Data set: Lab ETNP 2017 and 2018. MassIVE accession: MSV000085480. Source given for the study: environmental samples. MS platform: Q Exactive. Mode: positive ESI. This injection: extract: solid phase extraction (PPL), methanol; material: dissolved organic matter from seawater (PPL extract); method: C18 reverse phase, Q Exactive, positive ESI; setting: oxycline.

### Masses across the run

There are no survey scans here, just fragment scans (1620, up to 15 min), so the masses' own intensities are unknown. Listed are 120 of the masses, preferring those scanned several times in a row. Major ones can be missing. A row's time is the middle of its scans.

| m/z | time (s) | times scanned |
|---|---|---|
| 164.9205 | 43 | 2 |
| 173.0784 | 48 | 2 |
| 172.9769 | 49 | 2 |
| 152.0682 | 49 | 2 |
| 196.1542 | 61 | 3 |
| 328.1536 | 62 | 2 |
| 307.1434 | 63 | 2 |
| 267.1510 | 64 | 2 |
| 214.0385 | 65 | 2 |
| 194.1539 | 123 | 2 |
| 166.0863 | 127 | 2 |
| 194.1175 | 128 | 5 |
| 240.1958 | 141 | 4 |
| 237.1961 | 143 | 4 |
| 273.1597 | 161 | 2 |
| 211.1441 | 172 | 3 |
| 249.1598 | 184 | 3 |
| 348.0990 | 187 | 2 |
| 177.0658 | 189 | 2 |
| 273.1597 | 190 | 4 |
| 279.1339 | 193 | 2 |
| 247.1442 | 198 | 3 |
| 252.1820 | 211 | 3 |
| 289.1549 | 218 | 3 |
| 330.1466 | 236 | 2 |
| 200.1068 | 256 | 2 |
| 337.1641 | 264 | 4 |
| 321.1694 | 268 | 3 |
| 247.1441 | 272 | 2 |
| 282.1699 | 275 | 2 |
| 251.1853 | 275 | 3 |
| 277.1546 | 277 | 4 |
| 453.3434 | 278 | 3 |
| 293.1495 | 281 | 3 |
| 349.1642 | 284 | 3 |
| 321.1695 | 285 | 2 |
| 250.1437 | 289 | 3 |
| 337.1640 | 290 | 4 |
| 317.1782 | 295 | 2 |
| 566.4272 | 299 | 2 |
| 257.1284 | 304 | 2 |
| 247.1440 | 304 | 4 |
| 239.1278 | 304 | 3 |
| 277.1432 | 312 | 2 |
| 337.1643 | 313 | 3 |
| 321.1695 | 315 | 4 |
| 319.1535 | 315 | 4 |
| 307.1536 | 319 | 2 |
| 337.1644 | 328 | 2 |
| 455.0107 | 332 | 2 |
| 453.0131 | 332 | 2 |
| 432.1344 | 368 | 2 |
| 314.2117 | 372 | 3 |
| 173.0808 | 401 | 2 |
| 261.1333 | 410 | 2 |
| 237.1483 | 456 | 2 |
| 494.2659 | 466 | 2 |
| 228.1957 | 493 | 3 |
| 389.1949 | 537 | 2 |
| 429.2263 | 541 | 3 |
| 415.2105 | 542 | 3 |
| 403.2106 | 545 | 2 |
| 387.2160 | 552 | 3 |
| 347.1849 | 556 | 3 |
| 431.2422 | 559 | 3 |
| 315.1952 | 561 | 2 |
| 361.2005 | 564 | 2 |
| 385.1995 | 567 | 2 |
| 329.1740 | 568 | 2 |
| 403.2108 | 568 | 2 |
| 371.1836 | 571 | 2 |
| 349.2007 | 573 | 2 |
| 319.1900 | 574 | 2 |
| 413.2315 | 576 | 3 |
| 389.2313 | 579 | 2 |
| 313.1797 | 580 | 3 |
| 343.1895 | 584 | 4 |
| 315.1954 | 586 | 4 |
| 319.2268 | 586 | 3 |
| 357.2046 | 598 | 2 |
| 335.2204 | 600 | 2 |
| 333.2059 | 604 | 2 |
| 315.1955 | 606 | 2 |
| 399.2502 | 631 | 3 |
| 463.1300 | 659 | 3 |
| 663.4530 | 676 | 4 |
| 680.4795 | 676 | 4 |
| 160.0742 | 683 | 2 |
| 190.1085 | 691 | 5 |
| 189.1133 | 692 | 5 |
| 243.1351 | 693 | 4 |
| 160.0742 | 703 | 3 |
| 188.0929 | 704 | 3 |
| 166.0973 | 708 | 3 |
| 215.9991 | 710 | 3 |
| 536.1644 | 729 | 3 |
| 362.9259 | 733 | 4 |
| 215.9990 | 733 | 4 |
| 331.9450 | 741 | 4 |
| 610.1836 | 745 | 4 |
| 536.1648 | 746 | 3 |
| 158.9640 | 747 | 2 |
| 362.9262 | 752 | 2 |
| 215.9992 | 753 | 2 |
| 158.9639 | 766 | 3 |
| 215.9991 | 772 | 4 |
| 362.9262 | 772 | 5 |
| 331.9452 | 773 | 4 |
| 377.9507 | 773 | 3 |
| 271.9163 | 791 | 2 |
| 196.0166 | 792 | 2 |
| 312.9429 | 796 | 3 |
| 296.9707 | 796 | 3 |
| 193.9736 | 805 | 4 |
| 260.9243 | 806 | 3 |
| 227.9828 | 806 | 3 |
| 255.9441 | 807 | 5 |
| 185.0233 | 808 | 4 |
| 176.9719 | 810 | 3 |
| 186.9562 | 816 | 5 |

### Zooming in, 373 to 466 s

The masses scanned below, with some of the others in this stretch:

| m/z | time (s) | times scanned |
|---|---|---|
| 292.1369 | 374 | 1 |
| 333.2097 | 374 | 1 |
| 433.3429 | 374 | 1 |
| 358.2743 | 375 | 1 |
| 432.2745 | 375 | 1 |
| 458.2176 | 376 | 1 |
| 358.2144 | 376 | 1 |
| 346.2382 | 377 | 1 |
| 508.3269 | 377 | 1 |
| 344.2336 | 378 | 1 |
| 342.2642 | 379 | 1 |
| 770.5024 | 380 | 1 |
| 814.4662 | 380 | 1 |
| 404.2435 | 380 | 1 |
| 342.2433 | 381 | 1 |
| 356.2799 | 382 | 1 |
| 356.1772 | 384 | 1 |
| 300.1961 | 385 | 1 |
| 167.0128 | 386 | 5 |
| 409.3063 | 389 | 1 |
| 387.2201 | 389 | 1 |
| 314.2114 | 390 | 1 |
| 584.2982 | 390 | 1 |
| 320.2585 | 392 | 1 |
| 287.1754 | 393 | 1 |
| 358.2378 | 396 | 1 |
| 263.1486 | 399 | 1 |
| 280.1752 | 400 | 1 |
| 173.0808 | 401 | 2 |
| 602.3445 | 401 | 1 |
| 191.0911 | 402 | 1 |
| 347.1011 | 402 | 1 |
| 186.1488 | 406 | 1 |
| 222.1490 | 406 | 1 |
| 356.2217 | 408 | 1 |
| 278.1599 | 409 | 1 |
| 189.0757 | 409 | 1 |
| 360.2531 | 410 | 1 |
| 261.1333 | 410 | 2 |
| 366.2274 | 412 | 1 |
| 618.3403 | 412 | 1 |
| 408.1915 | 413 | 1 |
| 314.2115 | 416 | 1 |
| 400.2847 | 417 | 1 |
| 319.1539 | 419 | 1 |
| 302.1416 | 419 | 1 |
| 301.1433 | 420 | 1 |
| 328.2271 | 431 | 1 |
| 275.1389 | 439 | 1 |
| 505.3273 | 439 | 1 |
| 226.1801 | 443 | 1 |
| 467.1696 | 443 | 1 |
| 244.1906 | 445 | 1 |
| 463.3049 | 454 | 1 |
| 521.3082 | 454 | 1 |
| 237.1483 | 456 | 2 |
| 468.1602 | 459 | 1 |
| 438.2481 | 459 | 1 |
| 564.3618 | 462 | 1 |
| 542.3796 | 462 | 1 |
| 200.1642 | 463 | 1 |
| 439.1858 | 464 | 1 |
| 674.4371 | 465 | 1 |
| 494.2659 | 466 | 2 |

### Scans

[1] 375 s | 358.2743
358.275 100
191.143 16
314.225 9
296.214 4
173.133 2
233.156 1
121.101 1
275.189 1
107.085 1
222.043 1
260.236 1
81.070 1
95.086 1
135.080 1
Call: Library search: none. Tentative formulas, best first: C23H36NO2+ 0.75. If right, neutral C23H35NO2, [M+H]+. Low-mass fragments fit 173.133 C13H17+, 121.101 C9H13+, 107.085 C8H11+, 95.086 C7H11+, 81.070 C6H9+.

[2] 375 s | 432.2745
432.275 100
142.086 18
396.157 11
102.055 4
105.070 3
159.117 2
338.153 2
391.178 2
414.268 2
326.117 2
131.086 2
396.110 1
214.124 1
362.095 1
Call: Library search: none. No formula scored well. Low-mass fragments fit 159.117 C12H15+, 142.086 C7H12NO2+, 131.086 C10H11+, 105.070 C8H9+, 102.055 C4H8NO2+.

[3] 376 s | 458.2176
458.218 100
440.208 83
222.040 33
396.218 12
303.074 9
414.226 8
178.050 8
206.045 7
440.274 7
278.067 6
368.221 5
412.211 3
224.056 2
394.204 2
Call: Likely formula C25H31NO7 ([M+H]+, ion C25H32NO7+).
Chance of each structure for C25H31NO7 [M+H]+: 0.34 Thallusin, CC1(C)CCCC2(C)C1CCC1(C)OC(C(=O)O)=C(c3ccc(C(=O)O)nc3C(=O)O)CC12; 0.66 something else

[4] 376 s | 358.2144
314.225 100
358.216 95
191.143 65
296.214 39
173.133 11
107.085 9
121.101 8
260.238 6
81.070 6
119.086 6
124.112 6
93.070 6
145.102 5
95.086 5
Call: Ion formula probably C20H33KNO2+. This ion alone may not settle the call.

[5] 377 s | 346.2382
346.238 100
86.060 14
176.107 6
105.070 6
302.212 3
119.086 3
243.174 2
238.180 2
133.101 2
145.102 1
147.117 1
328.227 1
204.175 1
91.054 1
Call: Ion formula probably C21H32NO3+. This ion alone may not settle the call.

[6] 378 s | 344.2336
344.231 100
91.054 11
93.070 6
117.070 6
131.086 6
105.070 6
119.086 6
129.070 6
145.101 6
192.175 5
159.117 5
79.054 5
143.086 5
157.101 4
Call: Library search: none. Tentative formulas, best first: C20H30N3O2+ 0.19. Low-mass fragments fit 131.086 C10H11+, 117.070 C9H9+, 105.070 C8H9+, 93.070 C7H9+, 91.054 C7H7+.

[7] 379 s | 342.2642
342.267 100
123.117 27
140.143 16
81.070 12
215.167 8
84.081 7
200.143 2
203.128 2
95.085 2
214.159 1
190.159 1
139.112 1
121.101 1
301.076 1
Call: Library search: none. Tentative formulas, best first: C19H36NO4+ 0.81. Low-mass fragments fit 140.143 C9H18N+, 123.117 C9H15+, 95.085 C7H11+, 84.081 C5H10N+, 81.070 C6H9+.

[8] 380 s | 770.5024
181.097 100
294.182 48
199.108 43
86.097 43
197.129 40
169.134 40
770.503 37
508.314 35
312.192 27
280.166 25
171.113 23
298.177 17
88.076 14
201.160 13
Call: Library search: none. No formula scored well. Low-mass fragments fit 171.113 C8H15N2O2+, 169.134 C9H17N2O+, 88.076 C4H10NO+, 86.097 C5H12N+.

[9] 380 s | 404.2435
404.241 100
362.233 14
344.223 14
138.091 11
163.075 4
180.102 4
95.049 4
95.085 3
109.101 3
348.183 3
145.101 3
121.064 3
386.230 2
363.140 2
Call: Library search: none. Tentative formulas, best first: C23H34NO5+ 0.90. If right, neutral C23H33NO5, [M+H]+. Losses from the precursor: C2H2O to 362.233, C2H4O2 to 344.223. Low-mass fragments fit 138.091 C8H12NO+, 109.101 C8H13+, 95.085 C7H11+, 95.049 C6H7O+.

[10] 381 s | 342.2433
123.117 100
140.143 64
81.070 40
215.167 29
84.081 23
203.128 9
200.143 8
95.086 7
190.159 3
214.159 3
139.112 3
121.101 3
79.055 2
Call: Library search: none. Tentative formulas, best first: C22H32NO2+ 0.75. Low-mass fragments fit 140.143 C9H18N+, 123.117 C9H15+, 95.086 C7H11+, 84.081 C5H10N+, 81.070 C6H9+.

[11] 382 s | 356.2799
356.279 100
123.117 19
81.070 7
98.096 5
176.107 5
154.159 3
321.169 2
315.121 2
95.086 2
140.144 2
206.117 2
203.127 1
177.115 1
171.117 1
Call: Tentatively CN1C(C)(C)CC(OC(=O)CCCCCCCCC(=O)O)CC1(C)C or a related isomer (C20H37NO4, [M+H]+). Likely class: Fatty Acyls.
Chance of each structure for C20H37NO4 [M+H]+: 0.41 CN1C(C)(C)CC(OC(=O)CCCCCCCCC(=O)O)CC1(C)C; 0.09 CN1CCC(OC(=O)CCCCCCCCC(=O)O)C(C)(C)C1(C)C; 0.04 CN1C(C)(C)CCC(OC(=O)CCCCCCCCC(=O)O)C1(C)C; 0.46 something else

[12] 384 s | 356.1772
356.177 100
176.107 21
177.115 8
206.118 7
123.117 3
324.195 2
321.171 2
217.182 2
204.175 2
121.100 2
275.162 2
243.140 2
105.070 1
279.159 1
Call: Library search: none. Tentative formulas, best first: C21H27NO2P+ 0.18. Low-mass fragments fit 123.117 C9H15+, 105.070 C8H9+.

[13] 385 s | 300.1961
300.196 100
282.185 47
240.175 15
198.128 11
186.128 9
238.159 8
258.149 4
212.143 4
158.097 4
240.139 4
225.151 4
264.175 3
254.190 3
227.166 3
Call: Likely formula C19H25NO2 ([M+H]+, ion C19H26NO2+).

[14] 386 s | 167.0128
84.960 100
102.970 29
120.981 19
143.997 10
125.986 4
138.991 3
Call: Likely inorganic or metal-containing ion.

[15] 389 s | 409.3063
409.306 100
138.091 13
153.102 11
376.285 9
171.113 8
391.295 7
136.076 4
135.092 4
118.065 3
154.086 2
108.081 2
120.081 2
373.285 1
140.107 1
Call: Composition C23H41N2O4+; not identified further.

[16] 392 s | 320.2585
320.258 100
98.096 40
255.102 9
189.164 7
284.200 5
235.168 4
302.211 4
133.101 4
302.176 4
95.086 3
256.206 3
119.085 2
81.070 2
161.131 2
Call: Likely formula C20H33NO2 ([M+H]+, ion C20H34NO2+).

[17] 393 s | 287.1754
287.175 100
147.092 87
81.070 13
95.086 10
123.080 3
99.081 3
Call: Likely formula C17H22N2O2 ([M+H]+, ion C17H23N2O2+).

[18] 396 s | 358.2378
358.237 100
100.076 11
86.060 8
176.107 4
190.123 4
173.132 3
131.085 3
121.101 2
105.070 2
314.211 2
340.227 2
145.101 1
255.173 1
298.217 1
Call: Composition C22H32NO3+; not identified further.

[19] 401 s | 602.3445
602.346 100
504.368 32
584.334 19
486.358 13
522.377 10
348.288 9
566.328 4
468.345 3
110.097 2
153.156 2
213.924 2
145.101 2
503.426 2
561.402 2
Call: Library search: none. No formula scored well. Losses from the precursor: H2O to 584.334, H3PO4 to 504.368. Low-mass fragments fit 145.101 C11H13+, 110.097 C7H12N+.

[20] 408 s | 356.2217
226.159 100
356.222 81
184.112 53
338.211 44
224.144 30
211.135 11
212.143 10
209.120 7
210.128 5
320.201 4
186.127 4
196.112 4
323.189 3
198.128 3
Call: Composition C22H30NO3+; not identified further.

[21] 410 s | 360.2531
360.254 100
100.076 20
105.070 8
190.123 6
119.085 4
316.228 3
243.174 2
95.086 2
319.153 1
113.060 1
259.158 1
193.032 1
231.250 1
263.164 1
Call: Composition C22H34NO3+; not identified further.

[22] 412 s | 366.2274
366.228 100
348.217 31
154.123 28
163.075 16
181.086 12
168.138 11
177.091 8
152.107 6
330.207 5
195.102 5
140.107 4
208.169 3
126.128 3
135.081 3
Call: Composition C20H32NO5+; not identified further.

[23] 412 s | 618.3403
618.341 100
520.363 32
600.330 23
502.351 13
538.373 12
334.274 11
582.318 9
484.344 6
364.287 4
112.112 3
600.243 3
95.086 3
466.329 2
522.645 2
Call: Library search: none. No formula scored well. Losses from the precursor: H2O to 600.330, 2 H2O to 582.318, H3PO4 to 520.363. Low-mass fragments fit 112.112 C7H14N+, 95.086 C7H11+.

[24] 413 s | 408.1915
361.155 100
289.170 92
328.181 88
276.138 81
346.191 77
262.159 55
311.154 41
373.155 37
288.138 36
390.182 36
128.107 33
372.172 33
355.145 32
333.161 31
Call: Likely formula C23H25N3O4 ([M+H]+, ion C23H26N3O4+).

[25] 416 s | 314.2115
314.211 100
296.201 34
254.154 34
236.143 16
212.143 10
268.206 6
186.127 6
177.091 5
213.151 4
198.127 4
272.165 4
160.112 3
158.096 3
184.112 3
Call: Composition C20H28NO2+; not identified further.

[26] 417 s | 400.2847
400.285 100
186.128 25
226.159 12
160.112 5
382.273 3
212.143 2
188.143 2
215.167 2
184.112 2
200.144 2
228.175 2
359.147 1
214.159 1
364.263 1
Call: Ion formula probably C25H38NO3+.

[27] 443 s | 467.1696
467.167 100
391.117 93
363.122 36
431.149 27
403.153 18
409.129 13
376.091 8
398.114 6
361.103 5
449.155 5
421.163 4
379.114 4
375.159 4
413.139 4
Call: Ion formula probably C26H27O8+.

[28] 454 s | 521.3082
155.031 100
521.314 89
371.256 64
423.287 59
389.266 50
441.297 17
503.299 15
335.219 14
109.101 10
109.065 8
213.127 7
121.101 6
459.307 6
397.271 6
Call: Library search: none. Tentative formulas, best first: C27H46NaO8+ 0.86. If right, neutral C27H46O8, [M+Na]+. Losses from the precursor: H2O to 503.299, C5H8O4 to 389.266. Low-mass fragments fit 121.101 C9H13+, 109.101 C8H13+, 109.065 C7H9O+.

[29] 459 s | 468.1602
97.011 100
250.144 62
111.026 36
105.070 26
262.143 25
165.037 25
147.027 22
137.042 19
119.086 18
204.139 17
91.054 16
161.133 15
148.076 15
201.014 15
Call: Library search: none. No formula scored well. Low-mass fragments fit 161.133 C12H17+, 119.086 C9H11+, 105.070 C8H9+, 91.054 C7H7+.

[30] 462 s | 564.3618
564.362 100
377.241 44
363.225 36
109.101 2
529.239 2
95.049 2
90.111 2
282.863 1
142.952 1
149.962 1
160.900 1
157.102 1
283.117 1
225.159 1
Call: Ion formula probably C28H51N3NaO7+.

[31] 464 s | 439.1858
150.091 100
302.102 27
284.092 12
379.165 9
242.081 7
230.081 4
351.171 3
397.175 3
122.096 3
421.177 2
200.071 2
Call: Composition C24H27N2O6+; not identified further.

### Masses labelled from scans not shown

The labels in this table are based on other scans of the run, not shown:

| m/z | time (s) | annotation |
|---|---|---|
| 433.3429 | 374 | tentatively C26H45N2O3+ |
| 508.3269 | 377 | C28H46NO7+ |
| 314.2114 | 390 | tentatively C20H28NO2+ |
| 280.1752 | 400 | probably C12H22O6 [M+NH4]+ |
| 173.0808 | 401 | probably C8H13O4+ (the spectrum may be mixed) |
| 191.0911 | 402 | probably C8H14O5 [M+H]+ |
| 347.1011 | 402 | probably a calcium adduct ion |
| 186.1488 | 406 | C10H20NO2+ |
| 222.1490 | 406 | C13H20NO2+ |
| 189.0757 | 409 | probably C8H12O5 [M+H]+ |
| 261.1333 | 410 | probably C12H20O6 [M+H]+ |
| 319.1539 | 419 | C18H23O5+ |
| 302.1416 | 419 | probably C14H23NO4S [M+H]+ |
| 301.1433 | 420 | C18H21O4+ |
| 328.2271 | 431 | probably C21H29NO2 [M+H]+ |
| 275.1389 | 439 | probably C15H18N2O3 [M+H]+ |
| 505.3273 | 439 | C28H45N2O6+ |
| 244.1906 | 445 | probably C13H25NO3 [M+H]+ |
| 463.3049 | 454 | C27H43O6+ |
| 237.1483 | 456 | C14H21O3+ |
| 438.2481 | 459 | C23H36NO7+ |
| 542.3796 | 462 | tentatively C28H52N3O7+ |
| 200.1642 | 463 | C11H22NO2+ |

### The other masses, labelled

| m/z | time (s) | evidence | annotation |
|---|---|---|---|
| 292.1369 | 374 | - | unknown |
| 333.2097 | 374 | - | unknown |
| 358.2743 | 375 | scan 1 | unknown |
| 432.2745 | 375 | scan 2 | unknown |
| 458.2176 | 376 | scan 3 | probably C25H31NO7 [M+H]+ |
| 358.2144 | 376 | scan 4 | tentatively C20H33KNO2+ |
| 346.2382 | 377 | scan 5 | tentatively C21H32NO3+ |
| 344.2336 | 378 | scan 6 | unknown |
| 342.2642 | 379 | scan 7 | unknown |
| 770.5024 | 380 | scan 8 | unknown |
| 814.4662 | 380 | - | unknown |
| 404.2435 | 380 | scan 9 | unknown |
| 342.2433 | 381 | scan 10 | unknown |
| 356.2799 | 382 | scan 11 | tentatively CN1C(C)(C)CC(OC(=O)CCCCCCCCC(=O)O)CC1(C)C or an isomer, C20H37NO4 [M+H]+, usually a lab contaminant |
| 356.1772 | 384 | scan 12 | unknown |
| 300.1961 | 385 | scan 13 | probably C19H25NO2 [M+H]+ |
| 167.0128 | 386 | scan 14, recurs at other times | probably an inorganic or metal-containing ion (perhaps background, or a peak's tail) |
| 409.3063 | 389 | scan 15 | C23H41N2O4+ |
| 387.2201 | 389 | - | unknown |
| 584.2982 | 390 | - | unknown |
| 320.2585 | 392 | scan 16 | probably C20H33NO2 [M+H]+ |
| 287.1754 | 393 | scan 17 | probably C17H22N2O2 [M+H]+ |
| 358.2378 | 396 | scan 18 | C22H32NO3+ |
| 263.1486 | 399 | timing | probably [M+H]+ of the molecule that gives 280.1752 (C12H22O6) |
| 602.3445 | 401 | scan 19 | unknown |
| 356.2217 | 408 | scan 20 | C22H30NO3+ |
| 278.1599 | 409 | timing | probably [M+NH4]+ of the molecule that gives 261.1333 (C12H20O6) |
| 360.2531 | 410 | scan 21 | C22H34NO3+ |
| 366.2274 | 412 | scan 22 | C20H32NO5+ |
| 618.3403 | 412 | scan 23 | unknown |
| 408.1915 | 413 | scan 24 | probably C23H25N3O4 [M+H]+ |
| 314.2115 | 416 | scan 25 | C20H28NO2+ |
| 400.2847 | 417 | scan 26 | tentatively C25H38NO3+ |
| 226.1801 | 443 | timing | probably [M+H-H2O]+ of the molecule that gives 244.1906 (C13H25NO3) |
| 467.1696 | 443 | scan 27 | tentatively C26H27O8+ |
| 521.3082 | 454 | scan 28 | unknown |
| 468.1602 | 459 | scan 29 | unknown |
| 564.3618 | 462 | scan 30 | tentatively C28H51N3NaO7+ |
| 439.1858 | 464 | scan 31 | C24H27N2O6+ |
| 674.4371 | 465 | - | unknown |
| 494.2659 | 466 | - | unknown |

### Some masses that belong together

- At 400 s, 2 masses probably come from one molecule, C12H22O6: 280.1752 [M+NH4]+ and 263.1486 [M+H]+.
- At 410 s, 2 masses probably come from one molecule, C12H20O6: 261.1333 [M+H]+ and 278.1599 [M+NH4]+.
- At 445 s, 2 masses probably come from one molecule, C13H25NO3: 244.1906 [M+H]+ and 226.1801 [M+H-H2O]+.